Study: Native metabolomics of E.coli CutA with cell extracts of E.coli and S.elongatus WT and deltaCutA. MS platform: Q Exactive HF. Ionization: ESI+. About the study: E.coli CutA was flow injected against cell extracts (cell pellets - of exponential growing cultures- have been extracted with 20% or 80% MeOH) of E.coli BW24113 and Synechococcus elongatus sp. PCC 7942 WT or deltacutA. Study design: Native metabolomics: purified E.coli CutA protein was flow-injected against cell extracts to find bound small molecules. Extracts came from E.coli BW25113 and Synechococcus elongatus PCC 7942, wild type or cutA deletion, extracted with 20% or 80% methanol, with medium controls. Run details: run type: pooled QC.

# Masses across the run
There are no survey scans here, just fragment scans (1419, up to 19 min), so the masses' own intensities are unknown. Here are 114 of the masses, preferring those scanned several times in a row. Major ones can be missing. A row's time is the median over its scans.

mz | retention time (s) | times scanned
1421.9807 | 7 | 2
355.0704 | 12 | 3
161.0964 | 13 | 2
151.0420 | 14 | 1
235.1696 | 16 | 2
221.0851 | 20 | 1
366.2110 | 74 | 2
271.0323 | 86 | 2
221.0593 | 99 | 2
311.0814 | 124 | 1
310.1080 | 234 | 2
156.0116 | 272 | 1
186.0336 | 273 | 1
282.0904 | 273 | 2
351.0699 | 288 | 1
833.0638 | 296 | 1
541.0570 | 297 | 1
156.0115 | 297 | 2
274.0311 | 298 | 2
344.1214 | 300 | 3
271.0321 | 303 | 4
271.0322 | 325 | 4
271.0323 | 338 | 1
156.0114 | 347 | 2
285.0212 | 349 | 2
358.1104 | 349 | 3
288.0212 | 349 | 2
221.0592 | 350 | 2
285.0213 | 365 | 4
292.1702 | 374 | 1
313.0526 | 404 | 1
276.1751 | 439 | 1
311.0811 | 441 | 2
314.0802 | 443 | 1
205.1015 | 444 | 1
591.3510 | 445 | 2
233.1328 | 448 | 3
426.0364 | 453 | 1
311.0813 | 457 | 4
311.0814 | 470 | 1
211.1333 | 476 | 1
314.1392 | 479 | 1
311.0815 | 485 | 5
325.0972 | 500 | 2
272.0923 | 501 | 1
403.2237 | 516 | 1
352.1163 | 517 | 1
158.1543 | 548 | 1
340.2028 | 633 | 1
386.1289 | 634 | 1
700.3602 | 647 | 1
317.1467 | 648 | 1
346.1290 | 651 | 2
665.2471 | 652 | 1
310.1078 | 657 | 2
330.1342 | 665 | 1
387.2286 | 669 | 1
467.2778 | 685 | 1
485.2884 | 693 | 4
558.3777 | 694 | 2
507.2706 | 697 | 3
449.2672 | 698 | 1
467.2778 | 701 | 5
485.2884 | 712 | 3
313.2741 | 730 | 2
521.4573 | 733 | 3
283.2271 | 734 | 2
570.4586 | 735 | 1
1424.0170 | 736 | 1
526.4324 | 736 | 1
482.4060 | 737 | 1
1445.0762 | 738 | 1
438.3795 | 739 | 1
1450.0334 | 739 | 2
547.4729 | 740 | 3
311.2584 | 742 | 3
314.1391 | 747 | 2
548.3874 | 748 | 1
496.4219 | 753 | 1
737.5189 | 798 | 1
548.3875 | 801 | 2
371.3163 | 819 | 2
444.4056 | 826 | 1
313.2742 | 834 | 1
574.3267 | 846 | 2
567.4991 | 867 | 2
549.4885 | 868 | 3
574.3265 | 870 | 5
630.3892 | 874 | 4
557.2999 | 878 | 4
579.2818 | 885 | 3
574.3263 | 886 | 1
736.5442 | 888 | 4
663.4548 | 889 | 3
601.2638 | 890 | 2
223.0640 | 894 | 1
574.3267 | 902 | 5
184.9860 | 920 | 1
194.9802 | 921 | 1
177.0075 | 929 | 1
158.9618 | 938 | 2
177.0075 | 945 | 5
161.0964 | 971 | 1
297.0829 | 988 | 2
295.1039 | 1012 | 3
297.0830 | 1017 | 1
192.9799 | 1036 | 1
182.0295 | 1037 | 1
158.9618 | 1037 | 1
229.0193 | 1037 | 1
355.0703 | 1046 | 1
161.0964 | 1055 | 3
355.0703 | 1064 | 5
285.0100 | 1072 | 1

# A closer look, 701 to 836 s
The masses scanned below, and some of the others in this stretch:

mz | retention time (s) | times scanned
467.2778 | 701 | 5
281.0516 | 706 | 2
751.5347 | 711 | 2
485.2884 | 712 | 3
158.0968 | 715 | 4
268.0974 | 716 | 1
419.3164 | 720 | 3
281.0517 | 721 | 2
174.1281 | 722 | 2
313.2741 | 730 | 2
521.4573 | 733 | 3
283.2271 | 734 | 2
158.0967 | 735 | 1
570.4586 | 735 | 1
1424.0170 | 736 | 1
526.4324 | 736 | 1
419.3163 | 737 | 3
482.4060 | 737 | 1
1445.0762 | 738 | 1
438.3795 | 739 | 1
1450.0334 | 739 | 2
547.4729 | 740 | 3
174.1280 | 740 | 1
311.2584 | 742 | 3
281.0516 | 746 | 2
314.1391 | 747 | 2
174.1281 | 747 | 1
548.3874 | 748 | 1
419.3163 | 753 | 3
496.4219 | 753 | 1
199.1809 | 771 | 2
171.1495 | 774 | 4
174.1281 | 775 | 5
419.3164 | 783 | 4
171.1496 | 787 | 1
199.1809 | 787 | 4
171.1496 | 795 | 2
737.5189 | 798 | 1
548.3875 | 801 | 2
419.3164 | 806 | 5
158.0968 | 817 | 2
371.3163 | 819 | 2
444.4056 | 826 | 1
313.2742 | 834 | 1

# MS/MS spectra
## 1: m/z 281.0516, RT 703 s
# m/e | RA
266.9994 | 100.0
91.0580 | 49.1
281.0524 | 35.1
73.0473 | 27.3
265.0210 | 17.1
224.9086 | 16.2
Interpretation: Reads as siloxane background ion. Estimated probability 0.95.

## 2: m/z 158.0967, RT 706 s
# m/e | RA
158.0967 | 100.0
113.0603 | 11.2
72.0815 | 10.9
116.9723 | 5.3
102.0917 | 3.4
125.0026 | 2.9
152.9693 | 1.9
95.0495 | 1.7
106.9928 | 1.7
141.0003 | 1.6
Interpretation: Best ion formula, uncertain: C11H12N+. May be an in-source fragment.

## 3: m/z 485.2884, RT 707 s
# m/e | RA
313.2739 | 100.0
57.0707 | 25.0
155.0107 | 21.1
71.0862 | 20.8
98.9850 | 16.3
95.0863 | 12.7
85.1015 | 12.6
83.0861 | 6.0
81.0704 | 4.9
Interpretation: A weak lead: LPG 16:0, C22H45O9P, [M+H]+. Estimated probability 0.67.
Assigned peaks: 57.0707 = C4H9+; 71.0862 = C5H11+; 81.0704 = C6H9+; 83.0861 = C6H11+; 85.1015 = C6H13+; 95.0863 = C7H11+; 98.9850 = H4O4P+; 155.0107 = C3H8O5P+; 313.2739 = C19H37O3+

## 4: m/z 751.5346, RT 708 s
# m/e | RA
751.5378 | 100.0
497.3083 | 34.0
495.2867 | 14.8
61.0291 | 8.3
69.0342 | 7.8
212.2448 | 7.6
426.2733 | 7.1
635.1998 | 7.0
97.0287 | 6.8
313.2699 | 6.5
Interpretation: Small ions: 97.0287 C5H5O2+, 69.0342 C4H5O+, 61.0291 C2H5O2+.

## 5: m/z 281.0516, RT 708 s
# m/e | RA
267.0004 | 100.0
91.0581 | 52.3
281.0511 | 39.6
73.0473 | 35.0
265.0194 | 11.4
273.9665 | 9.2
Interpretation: Reads as siloxane background ion. Estimated probability 0.95.

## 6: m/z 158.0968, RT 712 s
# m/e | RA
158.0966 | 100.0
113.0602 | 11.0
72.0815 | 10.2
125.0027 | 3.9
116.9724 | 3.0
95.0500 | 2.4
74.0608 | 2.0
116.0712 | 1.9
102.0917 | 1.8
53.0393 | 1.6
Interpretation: Best ion formula, uncertain: C11H12N+. May be an in-source fragment.

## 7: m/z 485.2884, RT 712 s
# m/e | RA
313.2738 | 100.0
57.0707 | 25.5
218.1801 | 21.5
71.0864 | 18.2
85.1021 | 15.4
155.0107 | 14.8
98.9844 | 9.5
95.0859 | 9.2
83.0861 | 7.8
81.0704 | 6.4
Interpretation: A weak lead: LPG 16:0, C22H45O9P, [M+H]+. Estimated probability 0.66.
Assigned peaks: 57.0707 = C4H9+; 71.0864 = C5H11+; 81.0704 = C6H9+; 83.0861 = C6H11+; 85.1021 = C6H13+; 95.0859 = C7H11+; 98.9844 = H4O4P+; 155.0107 = C3H8O5P+; 313.2738 = C19H37O3+

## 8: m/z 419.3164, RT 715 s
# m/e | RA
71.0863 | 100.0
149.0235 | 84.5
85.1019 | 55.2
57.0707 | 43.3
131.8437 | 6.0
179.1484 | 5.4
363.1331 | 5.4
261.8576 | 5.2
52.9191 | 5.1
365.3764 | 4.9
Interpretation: Small ions: 149.0235 C8H5O3+, 85.1019 C6H13+.

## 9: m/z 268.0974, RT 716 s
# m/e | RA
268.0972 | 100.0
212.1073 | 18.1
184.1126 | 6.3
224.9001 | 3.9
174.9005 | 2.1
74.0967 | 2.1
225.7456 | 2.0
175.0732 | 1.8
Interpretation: Best ion formula, uncertain: C16H14NO3+. Estimated probability 0.83. Class: Coumarins and derivatives.
Assigned peaks: 184.1126 = C13H14N+ (C3O3 lost); 212.1073 = C14H14NO+ (C2O2 lost); 268.0972 = C16H14NO3+ precursor

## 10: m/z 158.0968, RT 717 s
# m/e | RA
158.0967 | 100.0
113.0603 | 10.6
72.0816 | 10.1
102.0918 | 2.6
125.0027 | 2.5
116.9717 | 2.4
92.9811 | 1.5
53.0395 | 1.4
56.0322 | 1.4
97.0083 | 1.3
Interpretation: Best ion formula, uncertain: C11H12N+. May be an in-source fragment.

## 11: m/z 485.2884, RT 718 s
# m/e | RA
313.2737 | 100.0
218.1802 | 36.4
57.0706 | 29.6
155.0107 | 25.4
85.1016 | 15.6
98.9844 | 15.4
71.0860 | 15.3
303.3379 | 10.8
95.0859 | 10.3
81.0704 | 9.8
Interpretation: A weak lead: LPG 16:0, C22H45O9P, [M+H]+. Estimated probability 0.67.
Assigned peaks: 57.0706 = C4H9+; 71.0860 = C5H11+; 81.0704 = C6H9+; 85.1016 = C6H13+; 95.0859 = C7H11+; 98.9844 = H4O4P+; 155.0107 = C3H8O5P+

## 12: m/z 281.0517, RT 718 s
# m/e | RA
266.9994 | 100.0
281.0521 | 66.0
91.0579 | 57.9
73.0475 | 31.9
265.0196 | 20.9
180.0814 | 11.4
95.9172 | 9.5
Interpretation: Reads as siloxane background ion. Estimated probability 0.95.

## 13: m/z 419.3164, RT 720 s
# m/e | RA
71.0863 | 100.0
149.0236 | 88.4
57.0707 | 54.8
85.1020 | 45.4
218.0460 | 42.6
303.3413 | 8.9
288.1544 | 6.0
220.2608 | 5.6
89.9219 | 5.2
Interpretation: Small ions: 149.0236 C8H5O3+, 85.1020 C6H13+, 71.0863 C5H11+.

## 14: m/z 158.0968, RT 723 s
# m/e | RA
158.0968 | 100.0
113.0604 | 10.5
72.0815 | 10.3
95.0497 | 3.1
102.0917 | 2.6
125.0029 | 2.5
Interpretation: Best ion formula, uncertain: C11H12N+. May be an in-source fragment.

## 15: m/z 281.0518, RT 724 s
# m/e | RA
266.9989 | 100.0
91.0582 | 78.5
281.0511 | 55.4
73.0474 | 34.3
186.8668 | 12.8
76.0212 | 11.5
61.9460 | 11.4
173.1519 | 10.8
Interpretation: Reads as siloxane background ion. Estimated probability 0.95.

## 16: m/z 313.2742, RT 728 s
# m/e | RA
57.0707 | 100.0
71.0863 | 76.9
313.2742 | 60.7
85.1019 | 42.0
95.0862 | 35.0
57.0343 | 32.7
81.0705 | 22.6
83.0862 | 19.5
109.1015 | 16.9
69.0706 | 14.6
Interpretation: Likely the lipid MG 16:0 (C19H38O4, [M+H-H2O]+). Estimated probability 0.84.
Assigned peaks: 57.0343 = C3H5O+; 57.0707 = C4H9+; 69.0706 = C5H9+; 71.0863 = C5H11+; 81.0705 = C6H9+; 83.0862 = C6H11+; 85.1019 = C6H13+; 95.0862 = C7H11+; 109.1015 = C8H13+; 313.2742 = C19H37O3+ precursor

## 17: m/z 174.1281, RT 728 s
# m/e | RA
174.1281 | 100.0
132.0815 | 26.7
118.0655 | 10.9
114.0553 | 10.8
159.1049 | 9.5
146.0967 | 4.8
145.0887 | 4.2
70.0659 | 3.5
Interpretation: [M+H]+ of C12H15N; best candidate, uncertain: 2,2,4-Trimethyl-1,2-dihydroquinoline, CC1=CC(C)(C)Nc2ccccc21. Estimated probability 0.66.
Assigned peaks: 70.0659 = C4H8N+; 118.0655 = C8H8N+ (C4H8 lost); 132.0815 = C9H10N+ (C3H6 lost); 145.0887 = C10H11N+•; 146.0967 = C10H12N+ (C2H4 lost); 159.1049 = C11H13N+•; 174.1281 = C12H16N+ precursor
Candidates for C12H15N [M+H]+, with the chance of each: 2,2,4-Trimethyl-1,2-dihydroquinoline, CC1=CC(C)(C)Nc2ccccc21 (66%); something else (34%)

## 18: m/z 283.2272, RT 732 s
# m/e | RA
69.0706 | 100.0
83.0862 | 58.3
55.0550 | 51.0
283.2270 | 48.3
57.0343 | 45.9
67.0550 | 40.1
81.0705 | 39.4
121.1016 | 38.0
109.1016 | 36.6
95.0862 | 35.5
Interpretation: Likely formula C17H32O4 ([M+H-H2O]+, ion C17H31O3+). Estimated probability 0.81. Class: Glycerolipids.
Assigned peaks: 55.0550 = C4H7+; 57.0343 = C3H5O+; 67.0550 = C5H7+; 69.0706 = C5H9+; 81.0705 = C6H9+; 83.0862 = C6H11+; 95.0862 = C7H11+; 109.1016 = C8H13+; 121.1016 = C9H13+; 283.2270 = C17H31O3+ precursor

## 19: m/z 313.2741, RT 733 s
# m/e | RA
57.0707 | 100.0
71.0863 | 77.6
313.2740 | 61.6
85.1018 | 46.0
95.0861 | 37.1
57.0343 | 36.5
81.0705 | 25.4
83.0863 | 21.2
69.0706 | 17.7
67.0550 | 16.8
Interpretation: Likely the lipid MG 16:0 (C19H38O4, [M+H-H2O]+). Estimated probability 0.84.
Assigned peaks: 57.0343 = C3H5O+; 57.0707 = C4H9+; 67.0550 = C5H7+; 69.0706 = C5H9+; 71.0863 = C5H11+; 81.0705 = C6H9+; 83.0863 = C6H11+; 85.1018 = C6H13+; 95.0861 = C7H11+; 313.2740 = C19H37O3+ precursor

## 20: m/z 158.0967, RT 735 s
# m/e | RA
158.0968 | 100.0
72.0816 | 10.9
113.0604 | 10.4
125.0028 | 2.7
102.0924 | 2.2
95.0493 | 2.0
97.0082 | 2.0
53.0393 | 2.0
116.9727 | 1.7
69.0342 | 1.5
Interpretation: Best ion formula, uncertain: C11H12N+. May be an in-source fragment.

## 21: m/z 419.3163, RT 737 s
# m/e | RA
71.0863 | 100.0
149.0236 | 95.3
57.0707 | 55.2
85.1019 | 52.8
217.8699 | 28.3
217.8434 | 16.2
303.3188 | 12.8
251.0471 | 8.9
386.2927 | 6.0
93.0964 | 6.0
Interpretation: Small ions: 149.0236 C8H5O3+, 85.1019 C6H13+.

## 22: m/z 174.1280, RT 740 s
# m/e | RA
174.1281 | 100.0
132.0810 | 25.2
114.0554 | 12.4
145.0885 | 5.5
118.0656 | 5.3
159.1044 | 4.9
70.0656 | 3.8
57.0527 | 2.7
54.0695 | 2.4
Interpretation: [M+H]+ of C12H15N; best candidate, uncertain: 2,2,4-Trimethyl-1,2-dihydroquinoline, CC1=CC(C)(C)Nc2ccccc21. Estimated probability 0.65.
Assigned peaks: 70.0656 = C4H8N+; 118.0656 = C8H8N+ (C4H8 lost); 132.0810 = C9H10N+ (C3H6 lost); 145.0885 = C10H11N+•; 159.1044 = C11H13N+•; 174.1281 = C12H16N+ precursor
Candidates for C12H15N [M+H]+, with the chance of each: 2,2,4-Trimethyl-1,2-dihydroquinoline, CC1=CC(C)(C)Nc2ccccc21 (65%); something else (35%)

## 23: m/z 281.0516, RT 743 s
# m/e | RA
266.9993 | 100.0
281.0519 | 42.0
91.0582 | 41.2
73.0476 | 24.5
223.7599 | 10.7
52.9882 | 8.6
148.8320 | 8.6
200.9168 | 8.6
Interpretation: Reads as siloxane background ion. Estimated probability 0.95.

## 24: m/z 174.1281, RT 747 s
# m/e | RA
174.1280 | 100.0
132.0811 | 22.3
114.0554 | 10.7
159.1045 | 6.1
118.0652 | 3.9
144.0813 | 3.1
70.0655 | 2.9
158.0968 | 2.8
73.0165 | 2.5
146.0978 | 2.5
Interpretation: [M+H]+ of C12H15N; best candidate, uncertain: 2,2,4-Trimethyl-1,2-dihydroquinoline, CC1=CC(C)(C)Nc2ccccc21. Estimated probability 0.65.
Assigned peaks: 70.0655 = C4H8N+; 118.0652 = C8H8N+ (C4H8 lost); 132.0811 = C9H10N+ (C3H6 lost); 144.0813 = C10H10N+ (C2H6 lost); 146.0978 = C10H12N+ (C2H4 lost); 158.0968 = C11H12N+ (CH4 lost); 159.1045 = C11H13N+•; 174.1280 = C12H16N+ precursor
Candidates for C12H15N [M+H]+, with the chance of each: 2,2,4-Trimethyl-1,2-dihydroquinoline, CC1=CC(C)(C)Nc2ccccc21 (65%); something else (35%)

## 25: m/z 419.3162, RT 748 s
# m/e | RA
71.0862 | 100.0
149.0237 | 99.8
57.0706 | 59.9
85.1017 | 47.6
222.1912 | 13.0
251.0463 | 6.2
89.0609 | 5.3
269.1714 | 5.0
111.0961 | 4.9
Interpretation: Small ions: 85.1017 C6H13+, 71.0862 C5H11+.

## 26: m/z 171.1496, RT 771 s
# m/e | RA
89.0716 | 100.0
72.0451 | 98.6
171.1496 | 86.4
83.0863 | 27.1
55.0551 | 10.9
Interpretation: Likely formula C9H18N2O ([M+H]+, ion C9H19N2O+). Estimated probability 0.91.
Assigned peaks: 55.0551 = C4H7+; 72.0451 = C3H6NO+ (C6H13N lost); 83.0863 = C6H11+ (C3H8N2O lost); 89.0716 = C3H9N2O+ (C6H10 lost); 171.1496 = C9H19N2O+ precursor
Candidates for C9H18N2O [M+H]+, with the chance of each: 3-Cyclohexyl-1,1-dimethylurea, CN(C)C(=O)NC1CCCCC1 (28%); something else (72%)

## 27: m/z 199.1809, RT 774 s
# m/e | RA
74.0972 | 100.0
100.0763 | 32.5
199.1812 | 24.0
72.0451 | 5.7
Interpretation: Likely formula C11H22N2O ([M+H]+, ion C11H23N2O+). Estimated probability 0.96. Class: Organic carbonic acids and derivatives.
Assigned peaks: 72.0451 = C3H6NO+; 74.0972 = C4H12N+; 100.0763 = C5H10NO+ (C6H13N lost); 199.1812 = C11H23N2O+ precursor
Candidates for C11H22N2O [M+H]+, with the chance of each: 3-cyclohexyl-1,1-diethylurea, CCN(CC)C(=O)NC1CCCCC1 (20%); something else (80%)

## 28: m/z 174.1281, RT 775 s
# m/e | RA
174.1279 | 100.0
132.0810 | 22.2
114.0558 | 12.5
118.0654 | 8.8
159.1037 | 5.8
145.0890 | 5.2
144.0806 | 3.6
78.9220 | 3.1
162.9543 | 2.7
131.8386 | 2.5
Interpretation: [M+H]+ of C12H15N; best candidate, uncertain: 2,2,4-Trimethyl-1,2-dihydroquinoline, CC1=CC(C)(C)Nc2ccccc21. Estimated probability 0.64.
Assigned peaks: 118.0654 = C8H8N+ (C4H8 lost); 132.0810 = C9H10N+ (C3H6 lost); 144.0806 = C10H10N+ (C2H6 lost); 145.0890 = C10H11N+•; 174.1279 = C12H16N+ precursor
Candidates for C12H15N [M+H]+, with the chance of each: 2,2,4-Trimethyl-1,2-dihydroquinoline, CC1=CC(C)(C)Nc2ccccc21 (64%); something else (36%)

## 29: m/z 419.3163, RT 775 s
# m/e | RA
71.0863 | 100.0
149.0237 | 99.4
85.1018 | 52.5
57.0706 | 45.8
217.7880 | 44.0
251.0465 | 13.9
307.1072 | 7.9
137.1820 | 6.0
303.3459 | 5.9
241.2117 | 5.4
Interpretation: Candidate ion formulas, none certain: C26H43O4+ 0.83. If right, neutral C26H42O4, [M+H]+. Under C26H43O4+: peaks explained: 149.0237 C8H5O3+, 85.1018 C6H13+, 71.0863 C5H11+, 57.0706 C4H9+. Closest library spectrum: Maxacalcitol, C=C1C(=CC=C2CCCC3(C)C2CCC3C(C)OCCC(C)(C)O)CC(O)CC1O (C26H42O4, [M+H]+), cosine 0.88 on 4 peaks; too weak to name it.

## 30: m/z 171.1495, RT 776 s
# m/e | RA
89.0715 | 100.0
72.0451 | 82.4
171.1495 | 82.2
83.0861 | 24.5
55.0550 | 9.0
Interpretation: Likely formula C9H18N2O ([M+H]+, ion C9H19N2O+). Estimated probability 0.91.
Assigned peaks: 55.0550 = C4H7+; 72.0451 = C3H6NO+ (C6H13N lost); 83.0861 = C6H11+ (C3H8N2O lost); 89.0715 = C3H9N2O+ (C6H10 lost); 171.1495 = C9H19N2O+ precursor
Candidates for C9H18N2O [M+H]+, with the chance of each: 3-Cyclohexyl-1,1-dimethylurea, CN(C)C(=O)NC1CCCCC1 (28%); something else (72%)

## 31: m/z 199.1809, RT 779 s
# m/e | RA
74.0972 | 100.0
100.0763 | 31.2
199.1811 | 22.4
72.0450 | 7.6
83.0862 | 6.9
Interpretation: Likely formula C11H22N2O ([M+H]+, ion C11H23N2O+). Estimated probability 0.96. Class: Organic carbonic acids and derivatives.
Assigned peaks: 72.0450 = C3H6NO+; 74.0972 = C4H12N+; 83.0862 = C6H11+; 100.0763 = C5H10NO+ (C6H13N lost); 199.1811 = C11H23N2O+ precursor
Candidates for C11H22N2O [M+H]+, with the chance of each: 3-cyclohexyl-1,1-diethylurea, CCN(CC)C(=O)NC1CCCCC1 (20%); something else (80%)

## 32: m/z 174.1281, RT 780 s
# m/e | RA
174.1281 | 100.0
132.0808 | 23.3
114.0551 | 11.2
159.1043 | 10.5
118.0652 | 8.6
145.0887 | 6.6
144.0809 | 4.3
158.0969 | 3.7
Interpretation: [M+H]+, C12H15N, CC1(C)C=C(C)c2ccccc2N1, 2,2,4-Trimethyl-1,2-dihydroquinoline [level 2]. (Quinolines and derivatives).
Assigned peaks: 118.0652 = C8H8N+ (C4H8 lost); 132.0808 = C9H10N+ (C3H6 lost); 144.0809 = C10H10N+ (C2H6 lost); 145.0887 = C10H11N+•; 158.0969 = C11H12N+ (CH4 lost); 159.1043 = C11H13N+•; 174.1281 = C12H16N+ precursor

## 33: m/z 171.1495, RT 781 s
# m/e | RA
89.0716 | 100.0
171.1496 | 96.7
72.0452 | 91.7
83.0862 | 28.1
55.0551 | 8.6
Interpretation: Likely formula C9H18N2O ([M+H]+, ion C9H19N2O+). Estimated probability 0.91.
Assigned peaks: 55.0551 = C4H7+; 72.0452 = C3H6NO+ (C6H13N lost); 83.0862 = C6H11+ (C3H8N2O lost); 89.0716 = C3H9N2O+ (C6H10 lost); 171.1496 = C9H19N2O+ precursor
Candidates for C9H18N2O [M+H]+, with the chance of each: 3-Cyclohexyl-1,1-dimethylurea, CN(C)C(=O)NC1CCCCC1 (28%); something else (72%)

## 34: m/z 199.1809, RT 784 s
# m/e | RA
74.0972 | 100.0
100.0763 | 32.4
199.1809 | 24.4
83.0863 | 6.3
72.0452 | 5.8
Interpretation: Likely formula C11H22N2O ([M+H]+, ion C11H23N2O+). Estimated probability 0.96. Class: Organic carbonic acids and derivatives.
Assigned peaks: 72.0452 = C3H6NO+; 74.0972 = C4H12N+; 83.0863 = C6H11+; 100.0763 = C5H10NO+ (C6H13N lost); 199.1809 = C11H23N2O+ precursor
Candidates for C11H22N2O [M+H]+, with the chance of each: 3-cyclohexyl-1,1-diethylurea, CCN(CC)C(=O)NC1CCCCC1 (20%); something else (80%)

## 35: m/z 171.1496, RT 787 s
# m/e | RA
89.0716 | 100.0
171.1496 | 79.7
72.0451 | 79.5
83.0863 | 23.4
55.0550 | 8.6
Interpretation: Likely formula C9H18N2O ([M+H]+, ion C9H19N2O+). Estimated probability 0.91.
Assigned peaks: 55.0550 = C4H7+; 72.0451 = C3H6NO+ (C6H13N lost); 83.0863 = C6H11+ (C3H8N2O lost); 89.0716 = C3H9N2O+ (C6H10 lost); 171.1496 = C9H19N2O+ precursor
Candidates for C9H18N2O [M+H]+, with the chance of each: 3-Cyclohexyl-1,1-dimethylurea, CN(C)C(=O)NC1CCCCC1 (28%); something else (72%)

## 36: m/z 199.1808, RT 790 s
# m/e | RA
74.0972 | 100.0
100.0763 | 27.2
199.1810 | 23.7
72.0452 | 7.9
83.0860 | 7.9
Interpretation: Likely formula C11H22N2O ([M+H]+, ion C11H23N2O+). Estimated probability 0.96. Class: Organic carbonic acids and derivatives.
Assigned peaks: 72.0452 = C3H6NO+; 74.0972 = C4H12N+; 83.0860 = C6H11+; 100.0763 = C5H10NO+ (C6H13N lost); 199.1810 = C11H23N2O+ precursor
Candidates for C11H22N2O [M+H]+, with the chance of each: 3-cyclohexyl-1,1-diethylurea, CCN(CC)C(=O)NC1CCCCC1 (20%); something else (80%)

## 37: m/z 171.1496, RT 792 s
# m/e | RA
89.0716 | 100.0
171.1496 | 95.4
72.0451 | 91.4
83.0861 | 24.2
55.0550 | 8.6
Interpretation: Likely formula C9H18N2O ([M+H]+, ion C9H19N2O+). Estimated probability 0.91.
Assigned peaks: 55.0550 = C4H7+; 72.0451 = C3H6NO+ (C6H13N lost); 83.0861 = C6H11+ (C3H8N2O lost); 89.0716 = C3H9N2O+ (C6H10 lost); 171.1496 = C9H19N2O+ precursor
Candidates for C9H18N2O [M+H]+, with the chance of each: 3-Cyclohexyl-1,1-dimethylurea, CN(C)C(=O)NC1CCCCC1 (28%); something else (72%)

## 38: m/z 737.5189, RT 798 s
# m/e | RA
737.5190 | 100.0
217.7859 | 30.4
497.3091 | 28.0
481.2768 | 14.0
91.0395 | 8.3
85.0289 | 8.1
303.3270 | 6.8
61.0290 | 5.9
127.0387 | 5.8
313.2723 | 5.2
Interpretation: Small ions: 91.0395 C3H7O3+, 85.0289 C4H5O2+, 61.0290 C2H5O2+.

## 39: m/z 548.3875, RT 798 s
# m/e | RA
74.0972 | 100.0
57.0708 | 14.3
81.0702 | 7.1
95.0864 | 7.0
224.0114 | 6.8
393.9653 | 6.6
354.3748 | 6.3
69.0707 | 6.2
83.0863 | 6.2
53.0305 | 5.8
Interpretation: Small ions: 83.0863 C6H11+, 81.0702 C6H9+.

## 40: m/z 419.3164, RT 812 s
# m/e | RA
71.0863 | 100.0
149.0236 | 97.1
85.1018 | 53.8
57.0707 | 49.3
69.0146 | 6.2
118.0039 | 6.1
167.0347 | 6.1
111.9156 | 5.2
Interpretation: Candidate ion formulas, none certain: C26H43O4+ 0.84. If right, neutral C26H42O4, [M+H]+. Under C26H43O4+: peaks explained: 167.0347 C8H7O4+, 149.0236 C8H5O3+, 85.1018 C6H13+, 71.0863 C5H11+, 57.0707 C4H9+. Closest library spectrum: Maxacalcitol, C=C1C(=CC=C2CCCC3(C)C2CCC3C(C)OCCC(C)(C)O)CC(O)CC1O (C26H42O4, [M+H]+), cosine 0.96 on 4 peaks; too weak to name it.

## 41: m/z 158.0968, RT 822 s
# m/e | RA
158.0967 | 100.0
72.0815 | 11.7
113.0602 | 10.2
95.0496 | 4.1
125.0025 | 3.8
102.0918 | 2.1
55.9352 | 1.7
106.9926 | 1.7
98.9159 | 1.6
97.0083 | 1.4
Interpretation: Not annotated.

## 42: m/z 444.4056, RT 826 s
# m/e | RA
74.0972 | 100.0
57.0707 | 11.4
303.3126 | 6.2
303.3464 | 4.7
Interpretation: The ion is C26H54NO4+. This scan alone may not settle the call. Estimated probability 0.91.
Assigned peaks: 57.0707 = C4H9+; 74.0972 = C4H12N+
Candidates for C26H53NO4 [M+H]+, with the chance of each: (1-hydroxy-3-octadecoxypropan-2-yl) N-butylcarbamate, CCCCCCCCCCCCCCCCCCOCC(CO)OC(=O)NCCCC (10%); something else (90%)

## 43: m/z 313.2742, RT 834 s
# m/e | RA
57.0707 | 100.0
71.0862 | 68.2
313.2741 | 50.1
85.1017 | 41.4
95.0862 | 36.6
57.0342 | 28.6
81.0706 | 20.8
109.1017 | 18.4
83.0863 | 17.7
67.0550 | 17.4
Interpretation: Likely the lipid MG 16:0 (C19H38O4, [M+H-H2O]+). Estimated probability 0.83.
Assigned peaks: 57.0342 = C3H5O+; 57.0707 = C4H9+; 67.0550 = C5H7+; 71.0862 = C5H11+; 81.0706 = C6H9+; 83.0863 = C6H11+; 85.1017 = C6H13+; 95.0862 = C7H11+; 109.1017 = C8H13+; 313.2741 = C19H37O3+ precursor

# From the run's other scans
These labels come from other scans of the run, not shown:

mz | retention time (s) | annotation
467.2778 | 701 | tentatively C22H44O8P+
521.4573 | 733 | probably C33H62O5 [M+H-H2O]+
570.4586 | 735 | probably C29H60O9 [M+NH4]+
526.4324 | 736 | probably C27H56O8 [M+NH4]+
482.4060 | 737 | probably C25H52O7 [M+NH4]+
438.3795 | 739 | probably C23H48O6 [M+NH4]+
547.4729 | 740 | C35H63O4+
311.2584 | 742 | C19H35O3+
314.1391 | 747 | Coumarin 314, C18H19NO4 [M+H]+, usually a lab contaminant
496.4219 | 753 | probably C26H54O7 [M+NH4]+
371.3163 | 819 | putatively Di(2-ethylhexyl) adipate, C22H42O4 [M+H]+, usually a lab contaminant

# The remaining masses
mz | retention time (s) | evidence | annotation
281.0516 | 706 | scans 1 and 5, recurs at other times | probably a siloxane background ion (perhaps background, or a peak's tail)
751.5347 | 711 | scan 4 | no label
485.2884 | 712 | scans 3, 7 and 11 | tentatively LPG 16:0, C22H45O9P [M+H]+
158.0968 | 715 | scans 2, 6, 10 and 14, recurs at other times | tentatively C11H12N+ (perhaps background, or a peak's tail)
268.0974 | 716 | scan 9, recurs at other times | tentatively C16H14NO3+ (perhaps background, or a peak's tail)
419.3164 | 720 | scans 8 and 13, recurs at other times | no label (perhaps background, or a peak's tail)
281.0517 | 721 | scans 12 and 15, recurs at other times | probably a siloxane background ion (perhaps background, or a peak's tail)
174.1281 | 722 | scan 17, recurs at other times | tentatively 2,2,4-Trimethyl-1,2-dihydroquinoline, C12H15N [M+H]+, usually a lab contaminant (perhaps background, or a peak's tail)
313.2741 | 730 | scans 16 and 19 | likely MG 16:0, C19H38O4 [M+H-H2O]+
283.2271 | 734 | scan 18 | probably C17H32O4 [M+H-H2O]+
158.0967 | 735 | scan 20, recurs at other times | tentatively C11H12N+ (perhaps background, or a peak's tail)
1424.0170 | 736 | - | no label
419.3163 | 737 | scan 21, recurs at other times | no label (perhaps background, or a peak's tail)
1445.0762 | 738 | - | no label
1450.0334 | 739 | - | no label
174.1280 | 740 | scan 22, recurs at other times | tentatively 2,2,4-Trimethyl-1,2-dihydroquinoline, C12H15N [M+H]+, usually a lab contaminant (perhaps background, or a peak's tail)
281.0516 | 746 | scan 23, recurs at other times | probably a siloxane background ion (perhaps background, or a peak's tail)
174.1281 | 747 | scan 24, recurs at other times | tentatively 2,2,4-Trimethyl-1,2-dihydroquinoline, C12H15N [M+H]+, usually a lab contaminant (perhaps background, or a peak's tail)
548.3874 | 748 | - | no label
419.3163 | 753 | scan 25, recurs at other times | no label (perhaps background, or a peak's tail)
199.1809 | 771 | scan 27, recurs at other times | probably C11H22N2O [M+H]+ (perhaps background, or a peak's tail)
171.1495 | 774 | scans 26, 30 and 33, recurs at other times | probably C9H18N2O [M+H]+ (perhaps background, or a peak's tail)
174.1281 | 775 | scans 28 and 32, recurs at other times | putatively 2,2,4-Trimethyl-1,2-dihydroquinoline, C12H15N [M+H]+, usually a lab contaminant (perhaps background, or a peak's tail)
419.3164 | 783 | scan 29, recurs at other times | no label (perhaps background, or a peak's tail)
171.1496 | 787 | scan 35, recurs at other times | probably C9H18N2O [M+H]+ (perhaps background, or a peak's tail)
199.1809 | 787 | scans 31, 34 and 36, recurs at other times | probably C11H22N2O [M+H]+ (perhaps background, or a peak's tail)
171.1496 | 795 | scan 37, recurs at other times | probably C9H18N2O [M+H]+ (perhaps background, or a peak's tail)
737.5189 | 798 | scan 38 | no label
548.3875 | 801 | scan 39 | no label
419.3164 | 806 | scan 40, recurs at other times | no label (perhaps background, or a peak's tail)
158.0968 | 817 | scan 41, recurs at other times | no label (perhaps background, or a peak's tail)
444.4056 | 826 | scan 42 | probably C26H54NO4+
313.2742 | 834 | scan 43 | likely MG 16:0, C19H38O4 [M+H-H2O]+